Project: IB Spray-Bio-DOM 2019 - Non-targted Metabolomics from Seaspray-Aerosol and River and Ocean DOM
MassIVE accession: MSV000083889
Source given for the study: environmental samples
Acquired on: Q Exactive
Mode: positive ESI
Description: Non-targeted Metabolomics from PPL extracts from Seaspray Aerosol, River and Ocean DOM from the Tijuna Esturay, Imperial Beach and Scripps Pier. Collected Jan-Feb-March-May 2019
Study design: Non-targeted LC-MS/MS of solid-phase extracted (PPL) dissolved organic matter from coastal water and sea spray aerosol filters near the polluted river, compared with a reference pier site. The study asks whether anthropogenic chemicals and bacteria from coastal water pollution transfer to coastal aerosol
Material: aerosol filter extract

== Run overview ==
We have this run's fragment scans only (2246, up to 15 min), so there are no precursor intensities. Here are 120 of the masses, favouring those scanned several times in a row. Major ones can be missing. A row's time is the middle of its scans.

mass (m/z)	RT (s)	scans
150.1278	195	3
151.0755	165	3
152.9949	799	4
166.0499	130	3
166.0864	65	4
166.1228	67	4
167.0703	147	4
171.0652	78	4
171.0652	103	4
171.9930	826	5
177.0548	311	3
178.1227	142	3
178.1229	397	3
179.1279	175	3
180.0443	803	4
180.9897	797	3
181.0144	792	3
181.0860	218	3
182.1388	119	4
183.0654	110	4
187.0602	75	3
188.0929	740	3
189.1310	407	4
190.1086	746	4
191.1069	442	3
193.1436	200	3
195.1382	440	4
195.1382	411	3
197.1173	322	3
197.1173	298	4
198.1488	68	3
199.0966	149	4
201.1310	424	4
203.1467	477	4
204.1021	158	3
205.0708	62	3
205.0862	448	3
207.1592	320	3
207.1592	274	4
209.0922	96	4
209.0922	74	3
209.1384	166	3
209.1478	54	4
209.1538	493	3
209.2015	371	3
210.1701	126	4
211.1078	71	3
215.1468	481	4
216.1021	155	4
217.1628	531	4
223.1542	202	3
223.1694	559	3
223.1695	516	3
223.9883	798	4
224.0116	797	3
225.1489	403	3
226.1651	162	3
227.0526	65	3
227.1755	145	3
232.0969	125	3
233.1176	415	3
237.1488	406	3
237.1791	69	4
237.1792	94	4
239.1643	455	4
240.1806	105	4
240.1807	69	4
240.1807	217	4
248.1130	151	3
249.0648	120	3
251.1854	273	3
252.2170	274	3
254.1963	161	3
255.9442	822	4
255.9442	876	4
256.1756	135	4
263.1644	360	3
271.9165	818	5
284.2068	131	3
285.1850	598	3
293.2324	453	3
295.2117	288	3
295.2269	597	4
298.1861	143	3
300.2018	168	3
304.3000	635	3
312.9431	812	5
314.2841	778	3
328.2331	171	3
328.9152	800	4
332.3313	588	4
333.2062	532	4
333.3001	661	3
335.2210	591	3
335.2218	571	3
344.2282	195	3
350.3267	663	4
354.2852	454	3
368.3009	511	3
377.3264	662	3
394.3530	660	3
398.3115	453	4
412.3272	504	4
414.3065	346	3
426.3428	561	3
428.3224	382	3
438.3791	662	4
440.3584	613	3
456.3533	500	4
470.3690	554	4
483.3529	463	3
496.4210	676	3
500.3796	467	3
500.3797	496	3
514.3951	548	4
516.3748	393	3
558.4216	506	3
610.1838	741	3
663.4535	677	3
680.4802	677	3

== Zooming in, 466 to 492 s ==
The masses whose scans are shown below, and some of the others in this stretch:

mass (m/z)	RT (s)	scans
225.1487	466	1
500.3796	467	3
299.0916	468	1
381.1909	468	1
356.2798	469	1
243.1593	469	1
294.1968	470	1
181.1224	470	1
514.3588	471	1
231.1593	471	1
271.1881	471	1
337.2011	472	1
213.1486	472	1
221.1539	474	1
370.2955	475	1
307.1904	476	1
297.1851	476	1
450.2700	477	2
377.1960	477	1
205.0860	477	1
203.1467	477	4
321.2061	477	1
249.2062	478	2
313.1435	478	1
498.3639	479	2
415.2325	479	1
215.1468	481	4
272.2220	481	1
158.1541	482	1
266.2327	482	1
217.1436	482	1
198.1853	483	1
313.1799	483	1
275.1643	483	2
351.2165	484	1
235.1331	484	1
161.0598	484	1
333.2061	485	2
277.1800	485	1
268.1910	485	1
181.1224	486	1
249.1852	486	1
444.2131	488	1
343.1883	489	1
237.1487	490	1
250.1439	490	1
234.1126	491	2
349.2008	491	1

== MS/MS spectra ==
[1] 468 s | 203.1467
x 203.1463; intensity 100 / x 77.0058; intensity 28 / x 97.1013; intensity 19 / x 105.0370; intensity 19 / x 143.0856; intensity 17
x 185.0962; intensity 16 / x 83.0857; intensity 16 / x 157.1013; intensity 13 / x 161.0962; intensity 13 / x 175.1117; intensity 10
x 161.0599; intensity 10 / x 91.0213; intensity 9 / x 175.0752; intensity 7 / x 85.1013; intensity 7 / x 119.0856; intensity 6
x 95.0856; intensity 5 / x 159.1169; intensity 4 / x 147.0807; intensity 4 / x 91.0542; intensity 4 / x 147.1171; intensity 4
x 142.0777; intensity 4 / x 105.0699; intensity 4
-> Tentative composition C11H23OS+. The call may need more than this one scan.

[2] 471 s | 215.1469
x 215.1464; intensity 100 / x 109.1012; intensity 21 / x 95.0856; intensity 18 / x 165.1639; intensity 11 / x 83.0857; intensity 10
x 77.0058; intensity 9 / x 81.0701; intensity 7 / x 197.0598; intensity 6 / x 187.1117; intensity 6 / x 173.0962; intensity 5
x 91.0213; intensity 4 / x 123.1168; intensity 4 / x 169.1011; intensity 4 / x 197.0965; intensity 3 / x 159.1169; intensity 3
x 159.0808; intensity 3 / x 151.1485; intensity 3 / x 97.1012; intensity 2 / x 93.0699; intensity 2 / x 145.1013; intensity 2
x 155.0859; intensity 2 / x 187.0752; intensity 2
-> Likely formula C12H22OS ([M+H]+, ion C12H23OS+).
Peaks:
- m/z 77.0058 C2H5OS+
- m/z 81.0701 C6H9+
- m/z 83.0857 C6H11+
- m/z 91.0213 C3H7OS+
- m/z 93.0699 C7H9+
- m/z 95.0856 C7H11+
- m/z 97.1012 C7H13+
- m/z 109.1012 C8H13+
- m/z 123.1168 C9H15+
- m/z 151.1485 C11H19+
- m/z 165.1639 C12H21+
- m/z 215.1464 C12H23OS+ precursor

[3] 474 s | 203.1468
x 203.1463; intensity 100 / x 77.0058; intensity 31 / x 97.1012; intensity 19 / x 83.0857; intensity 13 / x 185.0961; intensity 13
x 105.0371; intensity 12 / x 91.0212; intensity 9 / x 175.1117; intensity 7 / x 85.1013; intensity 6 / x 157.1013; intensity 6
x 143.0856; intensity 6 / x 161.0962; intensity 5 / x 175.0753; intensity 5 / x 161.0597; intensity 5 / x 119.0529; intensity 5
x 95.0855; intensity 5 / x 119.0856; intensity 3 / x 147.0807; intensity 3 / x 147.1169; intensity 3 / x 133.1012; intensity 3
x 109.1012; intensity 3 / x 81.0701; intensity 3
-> Likely formula C11H22OS ([M+H]+, ion C11H23OS+).
Peaks:
- m/z 77.0058 C2H5OS+
- m/z 81.0701 C6H9+
- m/z 83.0857 C6H11+
- m/z 85.1013 C6H13+
- m/z 91.0212 C3H7OS+
- m/z 95.0855 C7H11+
- m/z 97.1012 C7H13+
- m/z 105.0371 C4H9OS+
- m/z 109.1012 C8H13+
- m/z 119.0529 C5H11OS+
- m/z 203.1463 C11H23OS+ precursor

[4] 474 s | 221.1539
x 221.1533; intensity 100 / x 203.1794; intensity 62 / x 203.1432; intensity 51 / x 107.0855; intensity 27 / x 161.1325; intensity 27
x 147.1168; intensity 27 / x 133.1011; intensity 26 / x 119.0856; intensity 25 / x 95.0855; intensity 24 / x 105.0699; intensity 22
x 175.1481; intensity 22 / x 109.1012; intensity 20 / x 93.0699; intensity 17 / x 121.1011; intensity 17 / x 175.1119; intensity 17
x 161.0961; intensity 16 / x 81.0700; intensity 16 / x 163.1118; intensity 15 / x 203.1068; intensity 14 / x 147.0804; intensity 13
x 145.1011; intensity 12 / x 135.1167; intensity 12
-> The ion is C14H21O2+.
Peaks:
- m/z 81.0700 C6H9+
- m/z 93.0699 C7H9+
- m/z 95.0855 C7H11+
- m/z 105.0699 C8H9+
- m/z 107.0855 C8H11+
- m/z 109.1012 C8H13+
- m/z 119.0856 C9H11+
- m/z 133.1011 C10H13+
- m/z 135.1167 C10H15+
- m/z 145.1011 C11H13+
- m/z 147.0804 C10H11O+
- m/z 147.1168 C11H15+
- m/z 161.0961 C11H13O+
- m/z 161.1325 C12H17+
- m/z 163.1118 C11H15O+
- m/z 175.1119 C12H15O+
- m/z 175.1481 C13H19+
- m/z 203.1432 C14H19O+
- m/z 221.1533 C14H21O2+ precursor

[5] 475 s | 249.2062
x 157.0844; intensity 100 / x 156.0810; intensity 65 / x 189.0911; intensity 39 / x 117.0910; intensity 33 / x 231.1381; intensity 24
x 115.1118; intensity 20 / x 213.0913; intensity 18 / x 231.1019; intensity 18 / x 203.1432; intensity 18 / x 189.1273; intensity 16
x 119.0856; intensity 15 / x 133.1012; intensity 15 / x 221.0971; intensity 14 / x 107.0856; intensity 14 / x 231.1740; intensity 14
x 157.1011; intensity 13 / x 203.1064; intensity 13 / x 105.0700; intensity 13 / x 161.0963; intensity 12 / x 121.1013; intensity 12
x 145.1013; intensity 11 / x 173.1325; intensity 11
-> Tentative composition C13H29O4+. This scan alone may not settle the call.

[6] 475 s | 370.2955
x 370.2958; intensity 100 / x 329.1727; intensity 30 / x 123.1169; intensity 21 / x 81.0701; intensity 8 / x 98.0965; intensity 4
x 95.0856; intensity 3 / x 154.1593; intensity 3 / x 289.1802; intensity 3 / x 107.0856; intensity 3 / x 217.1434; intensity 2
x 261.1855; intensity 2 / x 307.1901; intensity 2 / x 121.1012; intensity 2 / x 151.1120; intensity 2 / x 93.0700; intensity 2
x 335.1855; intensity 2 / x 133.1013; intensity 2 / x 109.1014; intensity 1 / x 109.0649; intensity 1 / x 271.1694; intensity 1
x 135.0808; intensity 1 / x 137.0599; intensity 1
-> Tentative composition C21H40NO4+.
Peaks:
- m/z 81.0701 C6H9+
- m/z 93.0700 C7H9+
- m/z 95.0856 C7H11+
- m/z 98.0965 C6H12N+
- m/z 107.0856 C8H11+
- m/z 109.0649 C7H9O+
- m/z 109.1014 C8H13+
- m/z 123.1169 C9H15+
- m/z 133.1013 C10H13+
- m/z 135.0808 C9H11O+
- m/z 137.0599 C8H9O2+
- m/z 151.1120 C10H15O+
- m/z 154.1593 C10H20N+
- m/z 217.1434 C11H21O4+
- m/z 370.2958 C21H40NO4+ precursor

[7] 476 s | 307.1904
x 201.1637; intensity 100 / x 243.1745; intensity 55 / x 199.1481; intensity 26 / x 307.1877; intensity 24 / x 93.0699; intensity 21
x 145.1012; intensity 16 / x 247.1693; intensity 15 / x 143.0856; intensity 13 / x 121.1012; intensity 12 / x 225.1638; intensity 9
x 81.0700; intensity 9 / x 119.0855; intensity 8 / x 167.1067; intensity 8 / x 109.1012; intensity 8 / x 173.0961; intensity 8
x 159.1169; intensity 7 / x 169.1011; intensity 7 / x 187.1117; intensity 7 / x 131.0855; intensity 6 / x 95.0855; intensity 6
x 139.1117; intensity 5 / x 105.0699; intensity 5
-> The ion is C18H27O4+.
Peaks:
- m/z 81.0700 C6H9+
- m/z 93.0699 C7H9+
- m/z 95.0855 C7H11+
- m/z 105.0699 C8H9+
- m/z 109.1012 C8H13+
- m/z 119.0855 C9H11+
- m/z 131.0855 C10H11+
- m/z 139.1117 C9H15O+
- m/z 143.0856 C11H11+
- m/z 145.1012 C11H13+
- m/z 159.1169 C12H15+
- m/z 167.1067 C10H15O2+
- m/z 173.0961 C12H13O+
- m/z 187.1117 C13H15O+
- m/z 199.1481 C15H19+
- m/z 201.1637 C15H21+
- m/z 225.1638 C17H21+
- m/z 243.1745 C17H23O+
- m/z 247.1693 C16H23O2+
- m/z 307.1877 C18H27O4+ precursor

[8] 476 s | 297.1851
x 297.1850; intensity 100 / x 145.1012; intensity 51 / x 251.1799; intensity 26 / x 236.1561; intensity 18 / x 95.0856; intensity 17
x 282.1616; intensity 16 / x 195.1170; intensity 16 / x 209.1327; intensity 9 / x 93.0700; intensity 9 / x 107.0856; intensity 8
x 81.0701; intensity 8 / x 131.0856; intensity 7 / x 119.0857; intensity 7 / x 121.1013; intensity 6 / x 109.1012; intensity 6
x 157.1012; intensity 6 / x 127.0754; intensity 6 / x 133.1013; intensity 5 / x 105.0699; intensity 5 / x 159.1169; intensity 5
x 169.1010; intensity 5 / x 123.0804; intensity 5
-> The ion is C20H25O2+.
Peaks:
- m/z 81.0701 C6H9+
- m/z 93.0700 C7H9+
- m/z 95.0856 C7H11+
- m/z 105.0699 C8H9+
- m/z 107.0856 C8H11+
- m/z 109.1012 C8H13+
- m/z 119.0857 C9H11+
- m/z 123.0804 C8H11O+
- m/z 127.0754 C7H11O2+
- m/z 131.0856 C10H11+
- m/z 133.1013 C10H13+
- m/z 145.1012 C11H13+
- m/z 157.1012 C12H13+
- m/z 159.1169 C12H15+
- m/z 169.1010 C13H13+
- m/z 195.1170 C15H15+
- m/z 209.1327 C16H17+
- m/z 236.1561 C18H20+•
- m/z 251.1799 C19H23+
- m/z 282.1616 C19H22O2+•
- m/z 297.1850 C20H25O2+ precursor

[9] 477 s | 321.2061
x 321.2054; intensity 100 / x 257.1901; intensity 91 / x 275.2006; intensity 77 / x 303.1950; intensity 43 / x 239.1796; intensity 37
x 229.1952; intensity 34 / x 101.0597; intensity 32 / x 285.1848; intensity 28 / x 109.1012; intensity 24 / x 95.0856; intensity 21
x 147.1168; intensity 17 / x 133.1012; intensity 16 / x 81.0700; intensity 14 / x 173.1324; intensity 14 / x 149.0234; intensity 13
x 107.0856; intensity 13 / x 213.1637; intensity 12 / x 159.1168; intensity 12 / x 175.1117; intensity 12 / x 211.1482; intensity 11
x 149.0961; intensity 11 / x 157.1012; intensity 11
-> Likely formula C19H28O4 ([M+H]+, ion C19H29O4+).
Peaks:
- m/z 81.0700 C6H9+
- m/z 95.0856 C7H11+
- m/z 101.0597 C5H9O2+
- m/z 107.0856 C8H11+
- m/z 109.1012 C8H13+
- m/z 133.1012 C10H13+
- m/z 147.1168 C11H15+
- m/z 149.0234 C8H5O3+
- m/z 149.0961 C10H13O+
- m/z 157.1012 C12H13+
- m/z 159.1168 C12H15+
- m/z 173.1324 C13H17+
- m/z 175.1117 C12H15O+
- m/z 211.1482 C16H19+
- m/z 213.1637 C16H21+
- m/z 229.1952 C17H25+
- m/z 239.1796 C18H23+
- m/z 257.1901 C18H25O+
- m/z 275.2006 C18H27O2+
- m/z 285.1848 C19H25O2+
- m/z 303.1950 C19H27O3+
- m/z 321.2054 C19H29O4+ precursor

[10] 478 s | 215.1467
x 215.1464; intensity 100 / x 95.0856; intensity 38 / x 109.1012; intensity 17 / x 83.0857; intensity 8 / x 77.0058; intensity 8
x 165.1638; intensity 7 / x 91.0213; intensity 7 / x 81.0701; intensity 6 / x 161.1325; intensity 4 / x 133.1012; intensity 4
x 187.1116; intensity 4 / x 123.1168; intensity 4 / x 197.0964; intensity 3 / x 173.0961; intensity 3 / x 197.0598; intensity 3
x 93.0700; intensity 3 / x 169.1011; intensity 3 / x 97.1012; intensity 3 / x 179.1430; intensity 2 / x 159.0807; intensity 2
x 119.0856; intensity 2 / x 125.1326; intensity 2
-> Likely formula C12H22OS ([M+H]+, ion C12H23OS+).
Peaks:
- m/z 77.0058 C2H5OS+
- m/z 81.0701 C6H9+
- m/z 83.0857 C6H11+
- m/z 91.0213 C3H7OS+
- m/z 93.0700 C7H9+
- m/z 95.0856 C7H11+
- m/z 97.1012 C7H13+
- m/z 109.1012 C8H13+
- m/z 119.0856 C9H11+
- m/z 123.1168 C9H15+
- m/z 125.1326 C9H17+
- m/z 133.1012 C10H13+
- m/z 161.1325 C12H17+
- m/z 165.1638 C12H21+
- m/z 179.1430 C12H19O+
- m/z 215.1464 C12H23OS+ precursor

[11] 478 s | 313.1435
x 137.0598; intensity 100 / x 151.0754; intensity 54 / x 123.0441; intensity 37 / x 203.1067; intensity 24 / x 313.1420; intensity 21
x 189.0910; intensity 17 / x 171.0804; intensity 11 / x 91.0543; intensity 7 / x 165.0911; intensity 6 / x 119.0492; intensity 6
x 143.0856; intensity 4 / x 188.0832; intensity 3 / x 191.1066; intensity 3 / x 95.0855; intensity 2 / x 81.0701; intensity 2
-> The ion is C19H21O4+.
Peaks:
- m/z 91.0543 C7H7+
- m/z 119.0492 C8H7O+
- m/z 123.0441 C7H7O2+
- m/z 137.0598 C8H9O2+
- m/z 143.0856 C11H11+
- m/z 151.0754 C9H11O2+
- m/z 165.0911 C10H13O2+
- m/z 171.0804 C12H11O+
- m/z 189.0910 C12H13O2+
- m/z 203.1067 C13H15O2+
- m/z 313.1420 C19H21O4+ precursor

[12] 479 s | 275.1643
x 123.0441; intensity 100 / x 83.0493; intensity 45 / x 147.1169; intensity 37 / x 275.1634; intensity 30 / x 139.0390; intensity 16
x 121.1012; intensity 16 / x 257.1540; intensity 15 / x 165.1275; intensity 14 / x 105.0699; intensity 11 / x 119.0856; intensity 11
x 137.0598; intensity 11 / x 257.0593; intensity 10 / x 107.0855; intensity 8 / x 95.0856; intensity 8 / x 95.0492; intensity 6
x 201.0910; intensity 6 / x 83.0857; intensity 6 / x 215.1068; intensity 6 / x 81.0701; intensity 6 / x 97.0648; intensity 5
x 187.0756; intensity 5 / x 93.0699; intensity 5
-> The ion is C17H23O3+. Possibly formed in the source.
Peaks:
- m/z 81.0701 C6H9+
- m/z 83.0493 C5H7O+
- m/z 83.0857 C6H11+
- m/z 93.0699 C7H9+
- m/z 95.0492 C6H7O+
- m/z 95.0856 C7H11+
- m/z 97.0648 C6H9O+
- m/z 105.0699 C8H9+
- m/z 107.0855 C8H11+
- m/z 119.0856 C9H11+
- m/z 123.0441 C7H7O2+
- m/z 137.0598 C8H9O2+
- m/z 139.0390 C7H7O3+
- m/z 147.1169 C11H15+
- m/z 165.1275 C11H17O+
- m/z 187.0756 C12H11O2+
- m/z 201.0910 C13H13O2+
- m/z 215.1068 C14H15O2+
- m/z 257.1540 C17H21O2+
- m/z 275.1634 C17H23O3+ precursor

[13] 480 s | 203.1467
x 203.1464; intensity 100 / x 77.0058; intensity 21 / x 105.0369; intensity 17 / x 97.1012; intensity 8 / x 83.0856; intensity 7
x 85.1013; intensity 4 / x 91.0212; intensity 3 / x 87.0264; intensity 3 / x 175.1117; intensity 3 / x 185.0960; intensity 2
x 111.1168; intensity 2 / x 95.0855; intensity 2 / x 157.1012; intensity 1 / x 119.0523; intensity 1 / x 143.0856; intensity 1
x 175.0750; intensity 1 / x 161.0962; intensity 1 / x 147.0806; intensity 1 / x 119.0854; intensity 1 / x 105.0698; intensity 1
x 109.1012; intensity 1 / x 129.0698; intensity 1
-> Likely formula C11H22OS ([M+H]+, ion C11H23OS+).
Peaks:
- m/z 77.0058 C2H5OS+
- m/z 83.0856 C6H11+
- m/z 85.1013 C6H13+
- m/z 87.0264 C4H7S+
- m/z 91.0212 C3H7OS+
- m/z 95.0855 C7H11+
- m/z 97.1012 C7H13+
- m/z 105.0369 C4H9OS+
- m/z 109.1012 C8H13+
- m/z 111.1168 C8H15+
- m/z 119.0523 C5H11OS+
- m/z 203.1464 C11H23OS+ precursor

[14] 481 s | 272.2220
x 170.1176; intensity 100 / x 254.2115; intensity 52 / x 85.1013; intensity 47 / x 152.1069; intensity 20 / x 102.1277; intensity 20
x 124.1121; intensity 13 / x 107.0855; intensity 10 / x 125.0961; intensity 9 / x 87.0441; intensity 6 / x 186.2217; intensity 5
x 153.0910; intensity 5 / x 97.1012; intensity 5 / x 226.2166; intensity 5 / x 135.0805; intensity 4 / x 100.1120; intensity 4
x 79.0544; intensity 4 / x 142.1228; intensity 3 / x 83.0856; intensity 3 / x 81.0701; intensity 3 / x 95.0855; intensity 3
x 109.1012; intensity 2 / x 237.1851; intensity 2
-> Likely formula C15H29NO3 ([M+H]+, ion C15H30NO3+). Likely class: Fatty Acyls.
Candidates for C15H29NO3 [M+H]+, with the chance of each:
- 9-(hexylamino)-9-oxononanoic acid, CCCCCCNC(=O)CCCCCCCC(=O)O: 21%
- none of these: 79%
Peaks:
- m/z 85.1013 C6H13+
- m/z 87.0441 C4H7O2+
- m/z 97.1012 C7H13+
- m/z 100.1120 C6H14N+
- m/z 102.1277 C6H16N+
- m/z 107.0855 C8H11+
- m/z 124.1121 C8H14N+
- m/z 125.0961 C8H13O+
- m/z 135.0805 C9H11O+
- m/z 170.1176 C9H16NO2+
- m/z 186.2217 C12H28N+
- m/z 226.2166 C14H28NO+
- m/z 254.2115 C15H28NO2+

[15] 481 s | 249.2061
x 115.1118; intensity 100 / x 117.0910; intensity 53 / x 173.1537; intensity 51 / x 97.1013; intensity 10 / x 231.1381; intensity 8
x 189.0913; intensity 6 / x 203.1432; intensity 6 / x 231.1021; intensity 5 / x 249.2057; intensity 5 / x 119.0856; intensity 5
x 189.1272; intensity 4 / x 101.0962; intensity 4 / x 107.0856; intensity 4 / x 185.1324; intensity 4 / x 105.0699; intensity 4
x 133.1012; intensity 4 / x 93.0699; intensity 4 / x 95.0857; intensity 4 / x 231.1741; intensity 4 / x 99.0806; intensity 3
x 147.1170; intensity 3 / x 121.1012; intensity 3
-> Likely formula C13H28O4 ([M+H]+, ion C13H29O4+). Likely class: Organooxygen compounds.
Peaks:
- m/z 97.1013 C7H13+
- m/z 101.0962 C6H13O+
- m/z 107.0856 C8H11+
- m/z 115.1118 C7H15O+
- m/z 117.0910 C6H13O2+
- m/z 119.0856 C9H11+
- m/z 173.1537 C10H21O2+
- m/z 249.2057 C13H29O4+ precursor

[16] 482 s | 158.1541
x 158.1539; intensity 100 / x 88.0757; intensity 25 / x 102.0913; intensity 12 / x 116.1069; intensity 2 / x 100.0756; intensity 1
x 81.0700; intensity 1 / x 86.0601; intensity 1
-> Likely formula C9H19NO ([M+H]+, ion C9H20NO+).
Peaks:
- m/z 88.0757 C4H10NO+
- m/z 100.0756 C5H10NO+
- m/z 102.0913 C5H12NO+
- m/z 116.1069 C6H14NO+
- m/z 158.1539 C9H20NO+ precursor

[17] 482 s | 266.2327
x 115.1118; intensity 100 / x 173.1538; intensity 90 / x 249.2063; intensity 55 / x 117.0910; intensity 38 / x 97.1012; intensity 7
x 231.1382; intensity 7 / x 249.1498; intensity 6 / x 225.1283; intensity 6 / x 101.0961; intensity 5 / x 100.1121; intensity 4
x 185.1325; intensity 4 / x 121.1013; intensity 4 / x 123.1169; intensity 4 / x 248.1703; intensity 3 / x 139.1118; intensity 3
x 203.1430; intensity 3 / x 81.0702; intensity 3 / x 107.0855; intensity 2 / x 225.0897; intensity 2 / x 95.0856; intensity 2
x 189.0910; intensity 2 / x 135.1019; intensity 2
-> Appears at about the same time as scan 15, and the two masses fit one molecule, C13H28O4, as [M+H]+ there and [M+NH4]+ here. Tentatively Tri(propylene glycol) butyl ether, CCCCOCC(C)OCC(C)OCC(C)O (C13H28O4, [M+NH4]+). Likely class: Organooxygen compounds.
Candidates for C13H28O4 [M+NH4]+, with the chance of each:
- Tri(propylene glycol) butyl ether, CCCCOCC(C)OCC(C)OCC(C)O: 69%
- 3-[3-(3-butoxypropoxy)propoxy]propan-1-ol, CCCCOCCCOCCCOCCCO: 8%
- none of these: 23%
Peaks:
- m/z 97.1012 C7H13+
- m/z 101.0961 C6H13O+
- m/z 115.1118 C7H15O+
- m/z 117.0910 C6H13O2+
- m/z 173.1538 C10H21O2+
- m/z 249.2063 C13H29O4+

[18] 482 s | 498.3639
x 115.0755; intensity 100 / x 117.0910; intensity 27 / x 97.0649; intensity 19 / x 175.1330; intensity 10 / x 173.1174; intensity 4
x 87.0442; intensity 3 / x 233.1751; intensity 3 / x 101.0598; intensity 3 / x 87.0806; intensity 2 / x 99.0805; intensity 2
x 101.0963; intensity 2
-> Likely formula C24H48O9 ([M+NH4]+, ion C24H52NO9+).
Peaks:
- m/z 97.0649 C6H9O+
- m/z 115.0755 C6H11O2+
- m/z 117.0910 C6H13O2+
- m/z 173.1174 C9H17O3+
- m/z 175.1330 C9H19O3+

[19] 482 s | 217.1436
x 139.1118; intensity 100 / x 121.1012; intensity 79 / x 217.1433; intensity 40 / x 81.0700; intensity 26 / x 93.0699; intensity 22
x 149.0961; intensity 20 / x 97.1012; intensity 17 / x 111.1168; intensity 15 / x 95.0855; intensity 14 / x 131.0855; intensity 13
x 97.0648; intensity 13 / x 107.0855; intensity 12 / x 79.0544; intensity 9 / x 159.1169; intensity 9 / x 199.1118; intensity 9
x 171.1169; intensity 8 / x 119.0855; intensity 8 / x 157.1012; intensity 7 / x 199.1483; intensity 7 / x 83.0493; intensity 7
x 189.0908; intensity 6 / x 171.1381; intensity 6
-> Tentative: 10-Methoxy-10-oxodecanoic acid (C11H20O4, [M+H]+), COC(=O)CCCCCCCCC(=O)O, or a close isomer. In shorthand, FA 10:1;O2 methyl ester. (Organic acids and derivatives > Hydroxy acids and derivatives).
Peaks:
- m/z 79.0544 C6H7+
- m/z 81.0700 C6H9+
- m/z 83.0493 C5H7O+
- m/z 93.0699 C7H9+
- m/z 95.0855 C7H11+
- m/z 97.0648 C6H9O+
- m/z 97.1012 C7H13+
- m/z 107.0855 C8H11+
- m/z 111.1168 C8H15+
- m/z 119.0855 C9H11+
- m/z 131.0855 C10H11+
- m/z 139.1118 C9H15O+
- m/z 149.0961 C10H13O+
- m/z 171.1381 C10H19O2+
- m/z 217.1433 C11H21O4+ precursor

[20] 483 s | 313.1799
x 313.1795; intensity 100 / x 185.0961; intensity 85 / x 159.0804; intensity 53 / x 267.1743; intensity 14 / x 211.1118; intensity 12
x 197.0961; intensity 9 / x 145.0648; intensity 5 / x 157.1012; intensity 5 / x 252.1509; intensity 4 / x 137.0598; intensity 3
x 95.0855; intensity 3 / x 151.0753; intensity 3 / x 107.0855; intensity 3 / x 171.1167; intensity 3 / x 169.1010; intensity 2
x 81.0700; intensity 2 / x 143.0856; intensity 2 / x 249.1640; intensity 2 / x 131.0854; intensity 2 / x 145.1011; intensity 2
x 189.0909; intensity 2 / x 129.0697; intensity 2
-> The ion is C20H25O3+. Likely class: Prenol lipids.
Peaks:
- m/z 145.0648 C10H9O+
- m/z 157.1012 C12H13+
- m/z 159.0804 C11H11O+
- m/z 185.0961 C13H13O+
- m/z 197.0961 C14H13O+
- m/z 211.1118 C15H15O+
- m/z 267.1743 C19H23O+
- m/z 313.1795 C20H25O3+ precursor

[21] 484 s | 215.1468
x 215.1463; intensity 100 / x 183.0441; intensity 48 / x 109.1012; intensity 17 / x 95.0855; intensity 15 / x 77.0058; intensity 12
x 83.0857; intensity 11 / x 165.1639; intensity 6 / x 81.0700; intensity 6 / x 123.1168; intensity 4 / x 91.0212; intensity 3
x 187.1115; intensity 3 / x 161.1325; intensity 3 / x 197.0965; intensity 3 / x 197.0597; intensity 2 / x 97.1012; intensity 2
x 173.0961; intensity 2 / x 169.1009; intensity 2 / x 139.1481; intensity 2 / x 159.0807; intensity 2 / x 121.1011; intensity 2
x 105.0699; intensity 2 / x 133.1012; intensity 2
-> Likely formula C12H22OS ([M+H]+, ion C12H23OS+).
Peaks:
- m/z 77.0058 C2H5OS+
- m/z 81.0700 C6H9+
- m/z 83.0857 C6H11+
- m/z 91.0212 C3H7OS+
- m/z 95.0855 C7H11+
- m/z 97.1012 C7H13+
- m/z 109.1012 C8H13+
- m/z 123.1168 C9H15+
- m/z 139.1481 C10H19+
- m/z 161.1325 C12H17+
- m/z 165.1639 C12H21+
- m/z 215.1463 C12H23OS+ precursor

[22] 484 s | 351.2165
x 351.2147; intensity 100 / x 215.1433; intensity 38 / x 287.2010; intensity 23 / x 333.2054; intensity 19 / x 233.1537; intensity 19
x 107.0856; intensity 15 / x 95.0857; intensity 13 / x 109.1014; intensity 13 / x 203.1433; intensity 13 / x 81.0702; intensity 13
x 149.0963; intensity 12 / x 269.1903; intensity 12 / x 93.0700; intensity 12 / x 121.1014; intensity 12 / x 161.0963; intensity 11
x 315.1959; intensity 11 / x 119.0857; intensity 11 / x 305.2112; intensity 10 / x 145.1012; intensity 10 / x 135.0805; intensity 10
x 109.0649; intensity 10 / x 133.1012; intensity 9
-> The ion is C20H31O5+.
Peaks:
- m/z 81.0702 C6H9+
- m/z 93.0700 C7H9+
- m/z 95.0857 C7H11+
- m/z 107.0856 C8H11+
- m/z 109.0649 C7H9O+
- m/z 109.1014 C8H13+
- m/z 119.0857 C9H11+
- m/z 133.1012 C10H13+
- m/z 135.0805 C9H11O+
- m/z 145.1012 C11H13+
- m/z 149.0963 C10H13O+
- m/z 161.0963 C11H13O+
- m/z 203.1433 C14H19O+
- m/z 215.1433 C15H19O+
- m/z 233.1537 C15H21O2+
- m/z 269.1903 C19H25O+
- m/z 287.2010 C19H27O2+
- m/z 305.2112 C19H29O3+
- m/z 315.1959 C20H27O3+
- m/z 333.2054 C20H29O4+
- m/z 351.2147 C20H31O5+ precursor

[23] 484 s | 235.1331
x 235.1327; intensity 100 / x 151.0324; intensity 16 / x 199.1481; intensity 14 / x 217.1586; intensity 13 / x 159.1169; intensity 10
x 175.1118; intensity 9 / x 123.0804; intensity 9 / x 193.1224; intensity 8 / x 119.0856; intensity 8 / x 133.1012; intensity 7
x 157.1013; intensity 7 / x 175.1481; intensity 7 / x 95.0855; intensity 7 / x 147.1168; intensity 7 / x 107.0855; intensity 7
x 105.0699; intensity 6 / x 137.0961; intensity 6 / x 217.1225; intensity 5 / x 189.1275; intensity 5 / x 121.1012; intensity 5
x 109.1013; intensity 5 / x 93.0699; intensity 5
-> The ion is C14H19O3+. Possibly formed in the source.
Peaks:
- m/z 93.0699 C7H9+
- m/z 95.0855 C7H11+
- m/z 105.0699 C8H9+
- m/z 107.0855 C8H11+
- m/z 109.1013 C8H13+
- m/z 119.0856 C9H11+
- m/z 123.0804 C8H11O+
- m/z 133.1012 C10H13+
- m/z 137.0961 C9H13O+
- m/z 147.1168 C11H15+
- m/z 157.1013 C12H13+
- m/z 159.1169 C12H15+
- m/z 175.1118 C12H15O+
- m/z 189.1275 C13H17O+
- m/z 193.1224 C12H17O2+
- m/z 217.1225 C14H17O2+
- m/z 235.1327 C14H19O3+ precursor

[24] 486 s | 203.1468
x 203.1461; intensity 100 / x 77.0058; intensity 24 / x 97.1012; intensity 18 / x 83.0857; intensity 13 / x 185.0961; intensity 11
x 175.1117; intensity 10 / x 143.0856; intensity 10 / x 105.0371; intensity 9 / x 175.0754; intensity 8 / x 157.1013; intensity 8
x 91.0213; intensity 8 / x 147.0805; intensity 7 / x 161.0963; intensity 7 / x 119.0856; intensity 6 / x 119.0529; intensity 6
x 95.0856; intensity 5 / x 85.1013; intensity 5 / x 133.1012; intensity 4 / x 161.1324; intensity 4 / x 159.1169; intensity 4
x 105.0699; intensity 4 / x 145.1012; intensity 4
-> Tentative composition C11H23OS+. The call may need more than this one scan.

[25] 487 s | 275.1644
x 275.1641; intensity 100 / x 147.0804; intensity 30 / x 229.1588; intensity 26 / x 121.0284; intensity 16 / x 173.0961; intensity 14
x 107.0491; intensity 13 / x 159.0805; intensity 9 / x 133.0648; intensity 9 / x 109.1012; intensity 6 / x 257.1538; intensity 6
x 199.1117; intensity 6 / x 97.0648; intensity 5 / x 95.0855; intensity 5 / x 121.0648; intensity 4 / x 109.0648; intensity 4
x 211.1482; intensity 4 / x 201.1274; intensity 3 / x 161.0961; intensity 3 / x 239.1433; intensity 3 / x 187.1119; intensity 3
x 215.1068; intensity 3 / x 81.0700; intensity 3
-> Tentatively Podocarpic acid, CC1(C(=O)O)CCCC2(C)c3cc(O)ccc3CCC12 (C17H22O3, [M+H]+). Likely class: Prenol lipids.
Candidates for C17H22O3 [M+H]+, with the chance of each:
- Podocarpic acid, CC1(C(=O)O)CCCC2(C)c3cc(O)ccc3CCC12: 60%
- 13-Hydroxy-8,11,13-podocarpatrien-18-oic acid, CC1(C(=O)O)CCCC2(C)c3ccc(O)cc3CCC12: 9%
- CC12CCC(=O)C=C1CCC1C2=CCCC1(C)C(=O)O: 7%
- none of these: 24%
Peaks:
- m/z 81.0700 C6H9+
- m/z 95.0855 C7H11+
- m/z 97.0648 C6H9O+
- m/z 107.0491 C7H7O+
- m/z 109.0648 C7H9O+
- m/z 109.1012 C8H13+
- m/z 121.0284 C7H5O2+
- m/z 121.0648 C8H9O+
- m/z 133.0648 C9H9O+
- m/z 147.0804 C10H11O+
- m/z 159.0805 C11H11O+
- m/z 161.0961 C11H13O+
- m/z 173.0961 C12H13O+
- m/z 187.1119 C13H15O+
- m/z 199.1117 C14H15O+
- m/z 201.1274 C14H17O+
- m/z 211.1482 C16H19+
- m/z 215.1068 C14H15O2+
- m/z 229.1588 C16H21O+
- m/z 239.1433 C17H19O+
- m/z 257.1538 C17H21O2+
- m/z 275.1641 C17H23O3+ precursor

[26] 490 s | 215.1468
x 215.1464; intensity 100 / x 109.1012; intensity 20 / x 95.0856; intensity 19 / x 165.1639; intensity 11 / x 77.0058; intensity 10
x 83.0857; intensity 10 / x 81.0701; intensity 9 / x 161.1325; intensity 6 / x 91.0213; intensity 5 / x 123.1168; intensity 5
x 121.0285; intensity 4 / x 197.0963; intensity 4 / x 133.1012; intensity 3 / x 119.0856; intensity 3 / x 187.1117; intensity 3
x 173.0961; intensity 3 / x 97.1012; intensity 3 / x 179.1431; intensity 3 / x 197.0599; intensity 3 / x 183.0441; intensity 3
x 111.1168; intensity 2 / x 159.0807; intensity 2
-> Likely formula C12H22OS ([M+H]+, ion C12H23OS+).
Peaks:
- m/z 77.0058 C2H5OS+
- m/z 81.0701 C6H9+
- m/z 83.0857 C6H11+
- m/z 91.0213 C3H7OS+
- m/z 95.0856 C7H11+
- m/z 97.1012 C7H13+
- m/z 109.1012 C8H13+
- m/z 111.1168 C8H15+
- m/z 119.0856 C9H11+
- m/z 123.1168 C9H15+
- m/z 133.1012 C10H13+
- m/z 161.1325 C12H17+
- m/z 165.1639 C12H21+
- m/z 179.1431 C12H19O+
- m/z 215.1464 C12H23OS+ precursor

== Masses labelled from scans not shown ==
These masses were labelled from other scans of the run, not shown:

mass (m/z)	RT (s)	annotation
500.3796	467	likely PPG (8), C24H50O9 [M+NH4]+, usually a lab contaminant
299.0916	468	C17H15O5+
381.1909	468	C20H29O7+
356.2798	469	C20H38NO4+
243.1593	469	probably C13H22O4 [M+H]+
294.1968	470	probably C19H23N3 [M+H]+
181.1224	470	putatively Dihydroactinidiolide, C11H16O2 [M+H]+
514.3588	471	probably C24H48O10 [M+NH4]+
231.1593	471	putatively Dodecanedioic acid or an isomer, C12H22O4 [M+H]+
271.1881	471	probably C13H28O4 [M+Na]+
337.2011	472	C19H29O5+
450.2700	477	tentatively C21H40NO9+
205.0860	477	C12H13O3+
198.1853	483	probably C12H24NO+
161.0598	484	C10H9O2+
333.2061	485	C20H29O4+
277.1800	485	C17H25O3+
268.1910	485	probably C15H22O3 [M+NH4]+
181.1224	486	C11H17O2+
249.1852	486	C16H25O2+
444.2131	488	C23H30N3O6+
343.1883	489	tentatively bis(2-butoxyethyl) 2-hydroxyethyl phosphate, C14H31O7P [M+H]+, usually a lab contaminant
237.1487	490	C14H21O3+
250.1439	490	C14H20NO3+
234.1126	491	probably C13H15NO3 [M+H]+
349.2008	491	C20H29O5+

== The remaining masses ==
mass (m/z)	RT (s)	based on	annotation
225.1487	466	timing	probably [M+H-H2O]+ of the molecule that gives 243.1593 (C13H22O4)
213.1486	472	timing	probably [M+H-H2O]+ of the molecule that gives 231.1593 (putatively Dodecanedioic acid or an isomer)
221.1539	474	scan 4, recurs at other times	C14H21O2+ (perhaps background, or a peak's tail)
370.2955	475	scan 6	tentatively C21H40NO4+
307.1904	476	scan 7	C18H27O4+
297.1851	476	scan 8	C20H25O2+
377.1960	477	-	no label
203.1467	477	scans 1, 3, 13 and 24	probably C11H22OS [M+H]+
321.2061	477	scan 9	probably C19H28O4 [M+H]+
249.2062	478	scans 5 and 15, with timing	probably [M+H]+ of the molecule that gives 266.2327 (tentatively Tri(propylene glycol) butyl ether), usually a lab contaminant
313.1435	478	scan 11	C19H21O4+
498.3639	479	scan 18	probably C24H48O9 [M+NH4]+
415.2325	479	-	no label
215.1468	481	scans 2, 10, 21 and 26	probably C12H22OS [M+H]+
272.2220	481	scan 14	probably C15H29NO3 [M+H]+
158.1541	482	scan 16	probably C9H19NO [M+H]+
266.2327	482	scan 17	tentatively Tri(propylene glycol) butyl ether, C13H28O4 [M+NH4]+, usually a lab contaminant
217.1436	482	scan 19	tentatively 10-Methoxy-10-oxodecanoic acid or an isomer, C11H20O4 [M+H]+, usually a lab contaminant
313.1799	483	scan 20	C20H25O3+
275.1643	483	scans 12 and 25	tentatively Podocarpic acid, C17H22O3 [M+H]+
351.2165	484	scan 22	C20H31O5+
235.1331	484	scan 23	C14H19O3+

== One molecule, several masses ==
- At 469 s, 2 masses probably come from one molecule, C13H22O4: 243.1593 [M+H]+ and 225.1487 [M+H-H2O]+.
- At 471 s, 2 masses probably come from one molecule, putatively Dodecanedioic acid or an isomer (C12H22O4): 231.1593 [M+H]+ and 213.1486 [M+H-H2O]+.
- At 482 s, 2 masses probably come from one molecule, tentatively Tri(propylene glycol) butyl ether (C13H28O4), usually a lab contaminant: 266.2327 [M+NH4]+ and 249.2062 [M+H]+.